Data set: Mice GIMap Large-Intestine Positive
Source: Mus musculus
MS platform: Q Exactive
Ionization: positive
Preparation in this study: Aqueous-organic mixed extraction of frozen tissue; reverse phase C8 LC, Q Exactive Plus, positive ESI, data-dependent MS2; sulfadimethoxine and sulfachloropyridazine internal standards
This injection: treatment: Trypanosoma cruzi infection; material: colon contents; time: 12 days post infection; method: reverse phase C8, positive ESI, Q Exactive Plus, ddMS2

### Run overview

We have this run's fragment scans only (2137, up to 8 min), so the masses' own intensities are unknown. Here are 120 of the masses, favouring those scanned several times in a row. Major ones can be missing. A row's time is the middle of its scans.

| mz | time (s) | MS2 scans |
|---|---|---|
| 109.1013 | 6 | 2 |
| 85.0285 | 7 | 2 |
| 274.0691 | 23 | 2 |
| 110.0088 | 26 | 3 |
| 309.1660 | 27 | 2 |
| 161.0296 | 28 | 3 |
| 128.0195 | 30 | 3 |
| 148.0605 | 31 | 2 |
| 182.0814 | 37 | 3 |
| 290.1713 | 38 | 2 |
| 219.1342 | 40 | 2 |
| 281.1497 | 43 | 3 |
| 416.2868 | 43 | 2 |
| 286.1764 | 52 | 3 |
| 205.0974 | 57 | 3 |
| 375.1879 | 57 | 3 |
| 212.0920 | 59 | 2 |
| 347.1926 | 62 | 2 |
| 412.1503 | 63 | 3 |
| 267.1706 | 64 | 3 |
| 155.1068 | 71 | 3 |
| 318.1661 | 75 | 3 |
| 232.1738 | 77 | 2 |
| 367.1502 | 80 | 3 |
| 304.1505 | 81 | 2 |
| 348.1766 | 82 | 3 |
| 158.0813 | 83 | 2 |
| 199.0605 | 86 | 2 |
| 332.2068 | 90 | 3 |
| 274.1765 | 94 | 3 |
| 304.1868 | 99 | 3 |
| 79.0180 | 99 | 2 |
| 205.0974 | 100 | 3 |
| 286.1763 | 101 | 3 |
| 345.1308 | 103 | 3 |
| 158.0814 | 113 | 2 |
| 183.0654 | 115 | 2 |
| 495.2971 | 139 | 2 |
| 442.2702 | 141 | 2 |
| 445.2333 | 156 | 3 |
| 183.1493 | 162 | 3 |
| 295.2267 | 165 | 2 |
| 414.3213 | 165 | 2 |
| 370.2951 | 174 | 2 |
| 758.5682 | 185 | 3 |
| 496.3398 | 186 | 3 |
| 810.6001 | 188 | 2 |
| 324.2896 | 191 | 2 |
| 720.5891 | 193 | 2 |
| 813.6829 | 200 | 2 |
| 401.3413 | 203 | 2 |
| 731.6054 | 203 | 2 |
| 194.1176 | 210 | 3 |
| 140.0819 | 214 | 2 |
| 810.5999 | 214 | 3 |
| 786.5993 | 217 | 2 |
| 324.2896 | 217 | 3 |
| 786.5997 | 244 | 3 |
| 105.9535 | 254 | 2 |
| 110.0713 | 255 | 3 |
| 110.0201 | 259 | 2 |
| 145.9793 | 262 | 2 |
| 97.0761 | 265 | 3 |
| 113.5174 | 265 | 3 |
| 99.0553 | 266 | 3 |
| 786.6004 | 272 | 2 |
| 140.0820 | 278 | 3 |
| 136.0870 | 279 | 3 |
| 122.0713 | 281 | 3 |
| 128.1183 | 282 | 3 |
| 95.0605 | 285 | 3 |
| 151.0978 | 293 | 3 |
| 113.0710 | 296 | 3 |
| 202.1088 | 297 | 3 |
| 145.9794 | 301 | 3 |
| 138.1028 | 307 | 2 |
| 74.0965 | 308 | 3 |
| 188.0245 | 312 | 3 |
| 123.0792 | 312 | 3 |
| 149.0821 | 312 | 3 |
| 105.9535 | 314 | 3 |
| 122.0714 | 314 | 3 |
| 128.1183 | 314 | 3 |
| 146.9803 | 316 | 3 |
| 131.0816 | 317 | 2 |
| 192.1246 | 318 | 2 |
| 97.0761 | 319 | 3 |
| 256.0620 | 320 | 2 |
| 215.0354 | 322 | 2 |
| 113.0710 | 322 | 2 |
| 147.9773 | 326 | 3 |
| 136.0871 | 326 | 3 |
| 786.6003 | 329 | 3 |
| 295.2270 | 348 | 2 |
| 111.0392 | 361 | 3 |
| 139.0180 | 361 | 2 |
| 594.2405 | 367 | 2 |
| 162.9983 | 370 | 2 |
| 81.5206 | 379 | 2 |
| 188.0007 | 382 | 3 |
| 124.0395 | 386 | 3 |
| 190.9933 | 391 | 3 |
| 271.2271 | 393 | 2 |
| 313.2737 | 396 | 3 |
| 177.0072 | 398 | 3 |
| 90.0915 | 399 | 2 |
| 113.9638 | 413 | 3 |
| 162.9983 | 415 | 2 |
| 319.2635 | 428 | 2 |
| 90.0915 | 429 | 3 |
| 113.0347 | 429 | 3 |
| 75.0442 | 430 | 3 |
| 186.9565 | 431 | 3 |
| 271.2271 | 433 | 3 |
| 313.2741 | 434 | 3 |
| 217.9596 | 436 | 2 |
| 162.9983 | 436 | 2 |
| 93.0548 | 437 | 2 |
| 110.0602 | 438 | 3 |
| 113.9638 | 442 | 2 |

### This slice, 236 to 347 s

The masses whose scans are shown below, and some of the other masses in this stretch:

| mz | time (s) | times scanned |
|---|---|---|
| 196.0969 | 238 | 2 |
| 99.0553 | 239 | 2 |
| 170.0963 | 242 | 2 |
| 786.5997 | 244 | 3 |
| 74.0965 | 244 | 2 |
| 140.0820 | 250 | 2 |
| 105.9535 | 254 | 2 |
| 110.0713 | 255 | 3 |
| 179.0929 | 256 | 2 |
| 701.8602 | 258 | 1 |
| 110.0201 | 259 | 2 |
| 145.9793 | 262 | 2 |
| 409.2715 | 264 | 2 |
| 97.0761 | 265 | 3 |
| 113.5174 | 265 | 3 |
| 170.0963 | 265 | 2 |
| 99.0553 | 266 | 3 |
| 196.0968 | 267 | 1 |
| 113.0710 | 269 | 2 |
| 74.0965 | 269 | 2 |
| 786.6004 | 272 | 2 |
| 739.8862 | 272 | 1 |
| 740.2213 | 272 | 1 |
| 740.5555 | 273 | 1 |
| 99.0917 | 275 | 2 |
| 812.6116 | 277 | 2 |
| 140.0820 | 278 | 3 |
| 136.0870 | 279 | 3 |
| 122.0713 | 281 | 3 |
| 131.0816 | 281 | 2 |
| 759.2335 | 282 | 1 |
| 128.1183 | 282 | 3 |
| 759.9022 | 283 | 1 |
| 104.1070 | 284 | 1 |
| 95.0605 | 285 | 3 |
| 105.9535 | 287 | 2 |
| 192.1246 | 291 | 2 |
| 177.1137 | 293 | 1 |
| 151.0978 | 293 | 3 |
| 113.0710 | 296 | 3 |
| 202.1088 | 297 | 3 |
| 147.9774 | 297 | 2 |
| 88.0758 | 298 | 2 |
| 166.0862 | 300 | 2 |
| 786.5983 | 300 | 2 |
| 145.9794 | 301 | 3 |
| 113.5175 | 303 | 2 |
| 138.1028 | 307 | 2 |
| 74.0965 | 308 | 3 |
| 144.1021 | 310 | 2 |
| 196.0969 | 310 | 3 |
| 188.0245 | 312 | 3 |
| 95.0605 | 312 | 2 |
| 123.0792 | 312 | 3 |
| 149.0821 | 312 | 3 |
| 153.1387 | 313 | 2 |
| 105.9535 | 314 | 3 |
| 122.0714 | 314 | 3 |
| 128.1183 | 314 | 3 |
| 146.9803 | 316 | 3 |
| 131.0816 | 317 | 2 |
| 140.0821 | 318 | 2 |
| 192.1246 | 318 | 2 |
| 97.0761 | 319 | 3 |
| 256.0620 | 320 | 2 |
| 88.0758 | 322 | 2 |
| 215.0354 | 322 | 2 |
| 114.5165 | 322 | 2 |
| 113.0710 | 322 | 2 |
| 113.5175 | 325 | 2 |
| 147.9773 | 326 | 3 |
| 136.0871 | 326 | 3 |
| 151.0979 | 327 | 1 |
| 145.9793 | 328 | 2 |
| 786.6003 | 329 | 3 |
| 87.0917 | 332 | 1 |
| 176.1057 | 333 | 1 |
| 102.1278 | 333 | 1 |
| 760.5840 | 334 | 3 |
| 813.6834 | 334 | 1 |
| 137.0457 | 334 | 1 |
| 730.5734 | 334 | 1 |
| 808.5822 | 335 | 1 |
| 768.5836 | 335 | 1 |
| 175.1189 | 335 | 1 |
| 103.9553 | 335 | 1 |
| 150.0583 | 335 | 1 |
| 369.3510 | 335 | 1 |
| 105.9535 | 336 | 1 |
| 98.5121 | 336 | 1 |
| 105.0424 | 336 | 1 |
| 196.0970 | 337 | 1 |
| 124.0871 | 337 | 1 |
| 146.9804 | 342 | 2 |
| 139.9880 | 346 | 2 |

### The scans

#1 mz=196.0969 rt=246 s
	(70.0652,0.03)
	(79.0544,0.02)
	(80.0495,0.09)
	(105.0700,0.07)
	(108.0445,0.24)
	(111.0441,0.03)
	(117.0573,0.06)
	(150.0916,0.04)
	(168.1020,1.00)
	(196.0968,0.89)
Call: C10H14NO3+; most likely C10H13NO3 as [M+H]+. No structure assigned.
Peak assignments:
  m/z 196.0968 precursor
  m/z 168.1020 C9H14NO2+ (loss of CO)
  m/z 108.0445 C6H6NO+ (loss of C4H8O2)
  m/z 105.0700 C8H9+ (loss of C2H5NO3)
  m/z 80.0495 C5H6N+

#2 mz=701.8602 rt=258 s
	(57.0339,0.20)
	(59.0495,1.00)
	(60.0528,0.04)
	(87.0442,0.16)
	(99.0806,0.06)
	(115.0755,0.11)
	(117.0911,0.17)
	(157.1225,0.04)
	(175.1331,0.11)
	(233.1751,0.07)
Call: By mass alone: 117.0911 C6H13O2+, 115.0755 C6H11O2+, 99.0806 C6H11O+, 87.0442 C4H7O2+, 59.0495 C3H7O+, 57.0339 C3H5O+.

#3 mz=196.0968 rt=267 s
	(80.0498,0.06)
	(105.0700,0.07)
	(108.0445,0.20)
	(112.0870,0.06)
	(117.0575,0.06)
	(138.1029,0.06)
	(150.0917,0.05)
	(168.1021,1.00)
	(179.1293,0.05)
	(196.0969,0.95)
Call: C10H14NO3+; most likely C10H13NO3 as [M+H]+. No structure assigned.
Peak assignments:
  m/z 196.0969 precursor
  m/z 168.1021 C9H14NO2+ (loss of CO)
  m/z 150.0917 C9H12NO+ (loss of CH2O2)
  m/z 108.0445 C6H6NO+ (loss of C4H8O2)
  m/z 105.0700 C8H9+ (loss of C2H5NO3)
  m/z 80.0498 C5H6N+

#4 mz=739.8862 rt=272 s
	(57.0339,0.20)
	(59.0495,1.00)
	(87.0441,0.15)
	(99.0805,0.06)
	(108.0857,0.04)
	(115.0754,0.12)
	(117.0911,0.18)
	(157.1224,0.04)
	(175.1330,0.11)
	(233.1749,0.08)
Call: By mass alone: 117.0911 C6H13O2+, 115.0754 C6H11O2+, 99.0805 C6H11O+, 87.0441 C4H7O2+, 59.0495 C3H7O+, 57.0339 C3H5O+.

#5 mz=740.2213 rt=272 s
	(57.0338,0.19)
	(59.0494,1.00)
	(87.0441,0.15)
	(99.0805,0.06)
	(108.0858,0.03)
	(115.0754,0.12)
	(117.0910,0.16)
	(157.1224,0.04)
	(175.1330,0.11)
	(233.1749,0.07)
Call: By mass alone: 117.0910 C6H13O2+, 115.0754 C6H11O2+, 99.0805 C6H11O+, 87.0441 C4H7O2+, 59.0494 C3H7O+, 57.0338 C3H5O+. Candidate ion formulas, none certain: C36H38NO16+ 0.18.

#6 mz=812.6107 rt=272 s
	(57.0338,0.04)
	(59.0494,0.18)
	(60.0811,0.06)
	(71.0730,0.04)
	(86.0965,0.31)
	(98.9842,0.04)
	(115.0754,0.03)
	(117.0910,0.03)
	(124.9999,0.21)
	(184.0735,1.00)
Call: By mass alone: 86.0965 C5H12N+, 60.0811 C3H10N+, 59.0494 C3H7O+.

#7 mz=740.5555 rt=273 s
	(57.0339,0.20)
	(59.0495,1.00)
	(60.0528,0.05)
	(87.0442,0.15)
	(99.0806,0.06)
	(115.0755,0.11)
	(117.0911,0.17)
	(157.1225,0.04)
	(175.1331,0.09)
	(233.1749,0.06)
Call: By mass alone: 117.0911 C6H13O2+, 115.0755 C6H11O2+, 99.0806 C6H11O+, 87.0442 C4H7O2+, 59.0495 C3H7O+, 57.0339 C3H5O+. Candidate ion formulas, none certain: C40H80NNaO7P+ 0.29.

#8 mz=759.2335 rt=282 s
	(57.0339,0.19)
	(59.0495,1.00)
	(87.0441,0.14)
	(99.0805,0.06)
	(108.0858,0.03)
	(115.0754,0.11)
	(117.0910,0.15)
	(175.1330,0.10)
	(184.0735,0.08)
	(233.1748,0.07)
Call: Candidate ion formulas, none certain: C33H43O20+ 0.66; C27H44N4O19P+ 0.33. The first would be C33H42O20 as [M+H]+. Assuming C33H43O20+: fragments: 233.1748 C12H25O4+, 175.1330 C9H19O3+, 117.0910 C6H13O2+, 115.0754 C6H11O2+, 99.0805 C6H11O+, 87.0441 C4H7O2+, 59.0495 C3H7O+, 57.0339 C3H5O+.

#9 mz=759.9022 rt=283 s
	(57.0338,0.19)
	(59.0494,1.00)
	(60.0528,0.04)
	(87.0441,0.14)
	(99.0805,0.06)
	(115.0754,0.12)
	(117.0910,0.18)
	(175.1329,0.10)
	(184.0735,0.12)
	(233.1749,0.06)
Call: By mass alone: 117.0910 C6H13O2+, 115.0754 C6H11O2+, 99.0805 C6H11O+, 87.0441 C4H7O2+, 59.0494 C3H7O+, 57.0338 C3H5O+.

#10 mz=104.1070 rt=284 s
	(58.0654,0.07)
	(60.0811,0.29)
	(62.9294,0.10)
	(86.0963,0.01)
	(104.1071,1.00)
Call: Best structure, with high confidence: Choline, C[N+](C)(C)CCO (C5H14NO, [M]+). Likely class: Organonitrogen compounds.
Ranked candidates for C5H14NO [M]+:
  Choline, C[N+](C)(C)CCO 92%
  other 8%
Peak assignments:
  m/z 104.1071 precursor
  m/z 86.0963 C5H12N+ (loss of H2O)
  m/z 60.0811 C3H10N+ protonated trimethylamine
  m/z 58.0654 C3H8N+ dimethyliminium

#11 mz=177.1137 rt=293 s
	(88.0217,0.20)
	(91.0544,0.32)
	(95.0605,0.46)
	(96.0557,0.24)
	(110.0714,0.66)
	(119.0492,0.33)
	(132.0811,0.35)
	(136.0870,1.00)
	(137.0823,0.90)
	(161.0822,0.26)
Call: Best ion formula, uncertain: C9H13N4+.
Peak assignments:
  m/z 161.0822 C8H9N4+ (loss of CH4)
  m/z 137.0823 C6H9N4+ (loss of C3H4)
  m/z 136.0870 C7H10N3+ (loss of C2H3N)
  m/z 110.0714 C5H8N3+ (loss of C4H5N)
  m/z 96.0557 C4H6N3+ (loss of C5H7N)
  m/z 95.0605 C5H7N2+ (loss of C4H6N2)
  m/z 91.0544 C7H7+ (loss of C2H6N4)

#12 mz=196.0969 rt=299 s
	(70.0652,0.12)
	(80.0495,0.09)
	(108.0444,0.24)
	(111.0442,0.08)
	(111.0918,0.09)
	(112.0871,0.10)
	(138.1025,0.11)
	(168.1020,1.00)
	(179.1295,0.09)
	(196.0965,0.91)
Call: C10H14NO3+; most likely C10H13NO3 as [M+H]+. No structure assigned.
Peak assignments:
  m/z 196.0965 precursor
  m/z 168.1020 C9H14NO2+ (loss of CO)
  m/z 111.0442 C6H7O2+ (loss of C4H7NO)
  m/z 108.0444 C6H6NO+ (loss of C4H8O2)
  m/z 80.0495 C5H6N+
  m/z 70.0652 C4H8N+

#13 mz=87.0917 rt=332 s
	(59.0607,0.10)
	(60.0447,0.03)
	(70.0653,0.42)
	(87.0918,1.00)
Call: Tentatively Piperazine, C1CNCCN1 (C4H10N2, [M+H]+).
Ranked candidates for C4H10N2 [M+H]+:
  Piperazine, C1CNCCN1 56%
  pyrrolidin-3-amine, NC1CCNC1 4%
  other 40%
Peak assignments:
  m/z 87.0918 precursor
  m/z 70.0653 C4H8N+ (loss of NH3)
  m/z 59.0607 C2H7N2+ (loss of C2H4)

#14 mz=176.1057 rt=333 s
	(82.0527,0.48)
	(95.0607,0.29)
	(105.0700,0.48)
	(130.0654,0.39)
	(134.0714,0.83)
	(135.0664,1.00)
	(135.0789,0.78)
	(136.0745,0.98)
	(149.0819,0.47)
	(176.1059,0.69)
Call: By mass alone: 135.0664 C6H7N4+, 134.0714 C7H8N3+, 130.0654 C9H8N+, 105.0700 C8H9+.

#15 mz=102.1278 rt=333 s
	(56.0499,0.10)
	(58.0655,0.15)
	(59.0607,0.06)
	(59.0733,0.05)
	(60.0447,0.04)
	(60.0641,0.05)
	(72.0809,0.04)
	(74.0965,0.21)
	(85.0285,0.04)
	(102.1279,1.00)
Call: The ion is C6H16N+. Likely class: Organonitrogen compounds. May be an in-source fragment.
Peak assignments:
  m/z 102.1279 precursor
  m/z 74.0965 C4H12N+ (loss of C2H4)
  m/z 72.0809 C4H10N+ (loss of C2H6)
  m/z 58.0655 C3H8N+ (loss of C3H8)

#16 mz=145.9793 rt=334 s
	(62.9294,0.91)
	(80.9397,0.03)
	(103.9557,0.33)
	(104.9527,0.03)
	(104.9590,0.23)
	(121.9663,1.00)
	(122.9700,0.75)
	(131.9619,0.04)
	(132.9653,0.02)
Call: Reads as inorganic or metal-containing ion.

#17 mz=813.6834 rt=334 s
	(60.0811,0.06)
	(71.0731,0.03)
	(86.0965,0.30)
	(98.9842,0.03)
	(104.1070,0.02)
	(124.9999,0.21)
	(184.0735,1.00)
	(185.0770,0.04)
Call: [M+H]+ of SM 42:2;O2, C47H93N2O6P (rule-based lipid annotation).
Peak assignments:
  m/z 184.0735 C5H15NO4P+
  m/z 124.9999 C2H6O4P+
  m/z 86.0965 C5H12N+
  m/z 60.0811 C3H10N+

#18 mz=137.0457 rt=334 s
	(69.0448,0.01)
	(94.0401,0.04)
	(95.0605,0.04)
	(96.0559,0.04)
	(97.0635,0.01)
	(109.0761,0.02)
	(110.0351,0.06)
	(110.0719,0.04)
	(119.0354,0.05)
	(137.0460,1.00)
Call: Tentatively Hypoxanthine, Oc1ncnc2nc[nH]c12 (C5H4N4O, [M+H]+).

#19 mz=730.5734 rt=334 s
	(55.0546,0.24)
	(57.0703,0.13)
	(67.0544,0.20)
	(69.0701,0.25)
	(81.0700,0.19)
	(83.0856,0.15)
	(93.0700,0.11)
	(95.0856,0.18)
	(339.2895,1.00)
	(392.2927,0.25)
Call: The ion is C41H81NO7P+. Likely class: Glycerophospholipids.
Peak assignments:
  m/z 392.2927 C20H43NO4P+
  m/z 339.2895 C21H39O3+
  m/z 95.0856 C7H11+
  m/z 93.0700 C7H9+
  m/z 83.0856 C6H11+
  m/z 81.0700 C6H9+
  m/z 69.0701 C5H9+
  m/z 67.0544 C5H7+
  m/z 57.0703 C4H9+
  m/z 55.0546 C4H7+

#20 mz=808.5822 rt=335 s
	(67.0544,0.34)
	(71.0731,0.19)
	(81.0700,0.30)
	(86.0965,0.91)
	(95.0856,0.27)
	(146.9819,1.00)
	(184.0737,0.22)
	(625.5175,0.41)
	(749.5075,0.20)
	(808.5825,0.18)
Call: C44H84NNaO8P+; most likely C44H84NO8P as [M+Na]+. No structure assigned. Likely class: Glycerophospholipids.
Peak assignments:
  m/z 808.5825 precursor
  m/z 749.5075 C41H75NaO8P+ (loss of C3H9N)
  m/z 146.9819 C2H5NaO4P+
  m/z 95.0856 C7H11+
  m/z 86.0965 C5H12N+
  m/z 81.0700 C6H9+
  m/z 67.0544 C5H7+

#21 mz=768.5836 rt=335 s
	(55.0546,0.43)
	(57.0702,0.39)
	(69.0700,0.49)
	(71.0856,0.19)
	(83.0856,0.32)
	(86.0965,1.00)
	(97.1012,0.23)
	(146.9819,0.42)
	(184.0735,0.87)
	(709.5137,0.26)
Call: By mass alone: 97.1012 C7H13+, 86.0965 C5H12N+, 83.0856 C6H11+, 71.0856 C5H11+, 69.0700 C5H9+, 57.0702 C4H9+, 55.0546 C4H7+.

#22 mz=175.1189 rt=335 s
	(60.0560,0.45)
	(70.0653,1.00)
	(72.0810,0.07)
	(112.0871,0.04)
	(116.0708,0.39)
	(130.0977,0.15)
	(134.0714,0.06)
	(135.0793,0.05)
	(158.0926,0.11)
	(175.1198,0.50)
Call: Level 2: Arginine | C6H14N4O2 | [M+H]+ | N=C(N)NCCCC(N)C(=O)O Stereochemistry is not determined. Compound class: Carboxylic acids and derivatives.
Peak assignments:
  m/z 175.1198 precursor
  m/z 158.0926 C6H12N3O2+ (loss of NH3)
  m/z 130.0977 C5H12N3O+ (loss of CH3NO)
  m/z 116.0708 C5H10NO2+ (piece *CCCC(N)C(=O)O)
  m/z 112.0871 C5H10N3+ (loss of CH5NO2)
  m/z 72.0810 C4H10N+
  m/z 70.0653 C4H8N+

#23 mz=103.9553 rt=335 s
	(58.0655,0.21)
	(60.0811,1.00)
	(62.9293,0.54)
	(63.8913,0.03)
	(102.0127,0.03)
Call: Not annotated.

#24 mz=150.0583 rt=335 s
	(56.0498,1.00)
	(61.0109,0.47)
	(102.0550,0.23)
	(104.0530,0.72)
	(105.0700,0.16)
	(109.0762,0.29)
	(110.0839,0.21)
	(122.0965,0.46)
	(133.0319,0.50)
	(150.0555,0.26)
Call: [M+H]+ of C5H11NO2S. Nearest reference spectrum Methionine, CSCCC(N)C(=O)O; the fit is partial, so an isomer is as likely. Belongs to Carboxylic acids and derivatives.
Peak assignments:
  m/z 133.0319 C5H9O2S+ (loss of NH3)
  m/z 104.0530 C4H10NS+ (loss of CH2O2)
  m/z 102.0550 C4H8NO2+ (loss of CH4S)
  m/z 61.0109 C2H5S+ (loss of C3H7NO2)
  m/z 56.0498 C3H6N+ (loss of C2H6O2S)

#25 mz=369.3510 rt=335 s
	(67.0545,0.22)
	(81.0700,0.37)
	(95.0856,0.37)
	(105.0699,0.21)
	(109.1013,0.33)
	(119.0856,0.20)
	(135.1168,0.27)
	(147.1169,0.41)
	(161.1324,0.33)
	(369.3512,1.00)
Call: The ion is C27H45+. Likely class: Steroids and steroid derivatives.
Peak assignments:
  m/z 369.3512 precursor
  m/z 161.1324 C12H17+
  m/z 147.1169 C11H15+
  m/z 135.1168 C10H15+
  m/z 119.0856 C9H11+
  m/z 109.1013 C8H13+
  m/z 105.0699 C8H9+
  m/z 95.0856 C7H11+
  m/z 81.0700 C6H9+
  m/z 67.0545 C5H7+

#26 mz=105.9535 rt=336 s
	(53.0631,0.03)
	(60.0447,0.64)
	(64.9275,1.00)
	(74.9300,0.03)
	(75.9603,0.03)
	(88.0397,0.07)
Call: Not annotated.

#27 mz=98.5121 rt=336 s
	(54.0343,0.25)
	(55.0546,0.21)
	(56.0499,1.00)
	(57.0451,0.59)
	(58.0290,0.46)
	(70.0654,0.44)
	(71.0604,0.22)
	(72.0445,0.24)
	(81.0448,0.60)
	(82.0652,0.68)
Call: No annotation.

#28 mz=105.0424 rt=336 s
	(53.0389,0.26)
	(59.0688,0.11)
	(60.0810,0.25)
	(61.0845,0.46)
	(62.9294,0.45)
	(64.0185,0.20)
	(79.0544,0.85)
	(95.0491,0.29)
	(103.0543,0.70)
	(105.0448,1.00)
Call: Best ion formula, uncertain: C4H6N2Na+. Another ion of the same compound would help confirm this.

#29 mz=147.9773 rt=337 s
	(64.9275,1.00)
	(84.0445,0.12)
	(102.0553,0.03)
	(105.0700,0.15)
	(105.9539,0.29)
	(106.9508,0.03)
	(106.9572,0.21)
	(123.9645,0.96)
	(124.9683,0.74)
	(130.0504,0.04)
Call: Reads as inorganic or metal-containing ion.

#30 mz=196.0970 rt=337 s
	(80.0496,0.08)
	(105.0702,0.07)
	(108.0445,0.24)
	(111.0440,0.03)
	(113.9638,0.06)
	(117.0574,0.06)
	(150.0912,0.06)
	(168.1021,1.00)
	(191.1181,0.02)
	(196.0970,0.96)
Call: C10H14NO3+; most likely C10H13NO3 as [M+H]+. No structure assigned. Likely class: Pyridines and derivatives.
Peak assignments:
  m/z 196.0970 precursor
  m/z 168.1021 C9H14NO2+ (loss of CO)
  m/z 150.0912 C9H12NO+ (loss of CH2O2)
  m/z 108.0445 C6H6NO+ (loss of C4H8O2)
  m/z 105.0702 C8H9+ (loss of C2H5NO3)
  m/z 80.0496 C5H6N+

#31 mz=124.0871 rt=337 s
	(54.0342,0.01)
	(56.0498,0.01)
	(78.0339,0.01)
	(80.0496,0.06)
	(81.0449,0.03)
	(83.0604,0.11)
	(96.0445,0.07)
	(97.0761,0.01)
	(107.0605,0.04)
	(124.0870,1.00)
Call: The ion is C6H10N3+. May be an in-source fragment.
Peak assignments:
  m/z 124.0870 precursor
  m/z 107.0605 C6H7N2+ (loss of NH3)
  m/z 97.0761 C5H9N2+ (loss of HCN)
  m/z 83.0604 C4H7N2+ (loss of C2H3N)
  m/z 81.0449 C4H5N2+ (loss of C2H5N)
  m/z 80.0496 C5H6N+ (loss of CH4N2)
  m/z 78.0339 C5H4N+ (loss of CH6N2)
  m/z 56.0498 C3H6N+ (loss of C3H4N2)
  m/z 54.0342 C3H4N+ (loss of C3H6N2)

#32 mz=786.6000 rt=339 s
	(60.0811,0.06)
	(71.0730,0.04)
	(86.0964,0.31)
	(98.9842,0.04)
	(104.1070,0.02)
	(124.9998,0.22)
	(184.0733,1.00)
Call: Lipid: PC 36:2 (C44H84NO8P, [M+H]+). Only the total of carbons and double bonds is known.
Peak assignments:
  m/z 184.0733 C5H15NO4P+
  m/z 124.9998 C2H6O4P+
  m/z 86.0964 C5H12N+
  m/z 60.0811 C3H10N+

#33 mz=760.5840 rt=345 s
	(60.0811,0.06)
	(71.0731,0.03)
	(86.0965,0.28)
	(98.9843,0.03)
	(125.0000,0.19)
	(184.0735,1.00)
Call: phosphatidylcholine; PC 34:1; C42H82NO8P; [M+H]+. Only the total of carbons and double bonds is known.
Peak assignments:
  m/z 184.0735 C5H15NO4P+
  m/z 125.0000 C2H6O4P+
  m/z 86.0965 C5H12N+
  m/z 60.0811 C3H10N+

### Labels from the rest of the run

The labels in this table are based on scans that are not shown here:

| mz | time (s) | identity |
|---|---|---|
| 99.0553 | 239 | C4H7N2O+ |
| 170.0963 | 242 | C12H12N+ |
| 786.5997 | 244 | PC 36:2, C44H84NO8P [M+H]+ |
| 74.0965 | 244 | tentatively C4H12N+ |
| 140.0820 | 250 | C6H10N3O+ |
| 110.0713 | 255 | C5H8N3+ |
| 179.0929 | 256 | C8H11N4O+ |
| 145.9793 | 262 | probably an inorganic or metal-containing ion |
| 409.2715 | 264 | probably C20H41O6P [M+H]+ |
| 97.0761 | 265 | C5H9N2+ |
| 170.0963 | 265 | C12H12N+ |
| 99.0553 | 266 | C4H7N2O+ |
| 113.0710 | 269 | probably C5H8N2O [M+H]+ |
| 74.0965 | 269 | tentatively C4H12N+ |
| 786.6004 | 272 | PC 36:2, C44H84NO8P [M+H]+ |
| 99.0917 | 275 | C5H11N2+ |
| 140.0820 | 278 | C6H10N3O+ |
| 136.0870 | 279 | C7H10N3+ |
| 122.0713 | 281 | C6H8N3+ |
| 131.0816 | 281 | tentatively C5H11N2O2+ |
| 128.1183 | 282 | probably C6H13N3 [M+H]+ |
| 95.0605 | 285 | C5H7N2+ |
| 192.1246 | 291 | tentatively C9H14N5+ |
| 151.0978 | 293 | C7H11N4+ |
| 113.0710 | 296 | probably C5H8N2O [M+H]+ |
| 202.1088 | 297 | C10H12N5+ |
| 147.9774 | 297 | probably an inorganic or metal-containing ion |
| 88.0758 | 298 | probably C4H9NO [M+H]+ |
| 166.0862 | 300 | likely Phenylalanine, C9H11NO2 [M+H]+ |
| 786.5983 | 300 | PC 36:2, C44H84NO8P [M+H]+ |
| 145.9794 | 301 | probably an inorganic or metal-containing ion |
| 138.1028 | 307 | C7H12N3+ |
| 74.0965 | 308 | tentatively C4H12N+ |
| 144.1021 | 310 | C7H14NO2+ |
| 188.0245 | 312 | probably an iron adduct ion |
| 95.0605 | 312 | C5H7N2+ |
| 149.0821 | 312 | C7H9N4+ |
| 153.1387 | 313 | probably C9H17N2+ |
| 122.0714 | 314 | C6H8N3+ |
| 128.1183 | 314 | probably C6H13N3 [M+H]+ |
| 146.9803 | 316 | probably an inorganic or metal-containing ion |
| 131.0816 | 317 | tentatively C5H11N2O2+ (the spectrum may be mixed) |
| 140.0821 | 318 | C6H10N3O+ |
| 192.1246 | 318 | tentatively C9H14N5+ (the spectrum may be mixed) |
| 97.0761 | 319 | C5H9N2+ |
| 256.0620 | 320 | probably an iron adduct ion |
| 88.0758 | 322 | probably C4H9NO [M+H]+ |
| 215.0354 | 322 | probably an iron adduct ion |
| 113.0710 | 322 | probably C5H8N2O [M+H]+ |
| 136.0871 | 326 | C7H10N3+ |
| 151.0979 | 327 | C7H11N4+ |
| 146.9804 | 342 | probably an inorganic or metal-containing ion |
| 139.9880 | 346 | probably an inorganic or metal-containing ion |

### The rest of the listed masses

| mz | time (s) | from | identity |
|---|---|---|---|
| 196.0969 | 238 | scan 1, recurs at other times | probably C10H13NO3 [M+H]+ (perhaps background, or a peak's tail) |
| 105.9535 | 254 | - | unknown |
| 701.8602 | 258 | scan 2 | unknown |
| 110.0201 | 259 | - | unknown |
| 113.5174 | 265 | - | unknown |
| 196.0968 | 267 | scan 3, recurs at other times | probably C10H13NO3 [M+H]+ (perhaps background, or a peak's tail) |
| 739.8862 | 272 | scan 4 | unknown |
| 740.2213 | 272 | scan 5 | unknown |
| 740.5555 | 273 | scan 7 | unknown |
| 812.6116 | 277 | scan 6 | unknown |
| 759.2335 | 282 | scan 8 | unknown |
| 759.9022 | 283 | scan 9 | unknown |
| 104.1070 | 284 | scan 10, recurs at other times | Choline, C5H14NO [M]+ (perhaps background, or a peak's tail) |
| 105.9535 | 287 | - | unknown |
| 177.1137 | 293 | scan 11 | tentatively C9H13N4+ |
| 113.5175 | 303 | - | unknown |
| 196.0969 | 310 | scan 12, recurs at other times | probably C10H13NO3 [M+H]+ (perhaps background, or a peak's tail) |
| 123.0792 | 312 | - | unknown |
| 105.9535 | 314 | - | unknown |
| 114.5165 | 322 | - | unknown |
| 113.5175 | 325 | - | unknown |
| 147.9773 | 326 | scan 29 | probably an inorganic or metal-containing ion |
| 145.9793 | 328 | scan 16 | probably an inorganic or metal-containing ion |
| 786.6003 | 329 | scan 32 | PC 36:2, C44H84NO8P [M+H]+ |
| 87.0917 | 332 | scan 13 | tentatively Piperazine, C4H10N2 [M+H]+ |
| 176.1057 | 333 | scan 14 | unknown |
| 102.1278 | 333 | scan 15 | C6H16N+ |
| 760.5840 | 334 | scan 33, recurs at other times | PC 34:1, C42H82NO8P [M+H]+ (perhaps background, or a peak's tail) |
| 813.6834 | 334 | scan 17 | SM 42:2;O2, C47H93N2O6P [M+H]+ |
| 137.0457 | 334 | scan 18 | tentatively Hypoxanthine, C5H4N4O [M+H]+ |
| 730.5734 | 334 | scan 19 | C41H81NO7P+ |
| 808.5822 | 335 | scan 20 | probably C44H84NO8P [M+Na]+ |
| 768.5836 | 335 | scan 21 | unknown |
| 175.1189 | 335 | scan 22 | putatively Arginine, C6H14N4O2 [M+H]+ |
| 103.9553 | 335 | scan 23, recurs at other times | unknown (perhaps background, or a peak's tail) |
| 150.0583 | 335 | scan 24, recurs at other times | tentatively Methionine or an isomer, C5H11NO2S [M+H]+ (perhaps background, or a peak's tail) |
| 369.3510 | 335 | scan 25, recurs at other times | C27H45+ (perhaps background, or a peak's tail) |
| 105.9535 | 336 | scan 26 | unknown |
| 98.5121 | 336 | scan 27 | unknown |
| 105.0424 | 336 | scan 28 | tentatively C4H6N2Na+ |
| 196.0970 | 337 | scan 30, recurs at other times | probably C10H13NO3 [M+H]+ (perhaps background, or a peak's tail) |
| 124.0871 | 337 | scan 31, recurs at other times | C6H10N3+ (perhaps background, or a peak's tail) |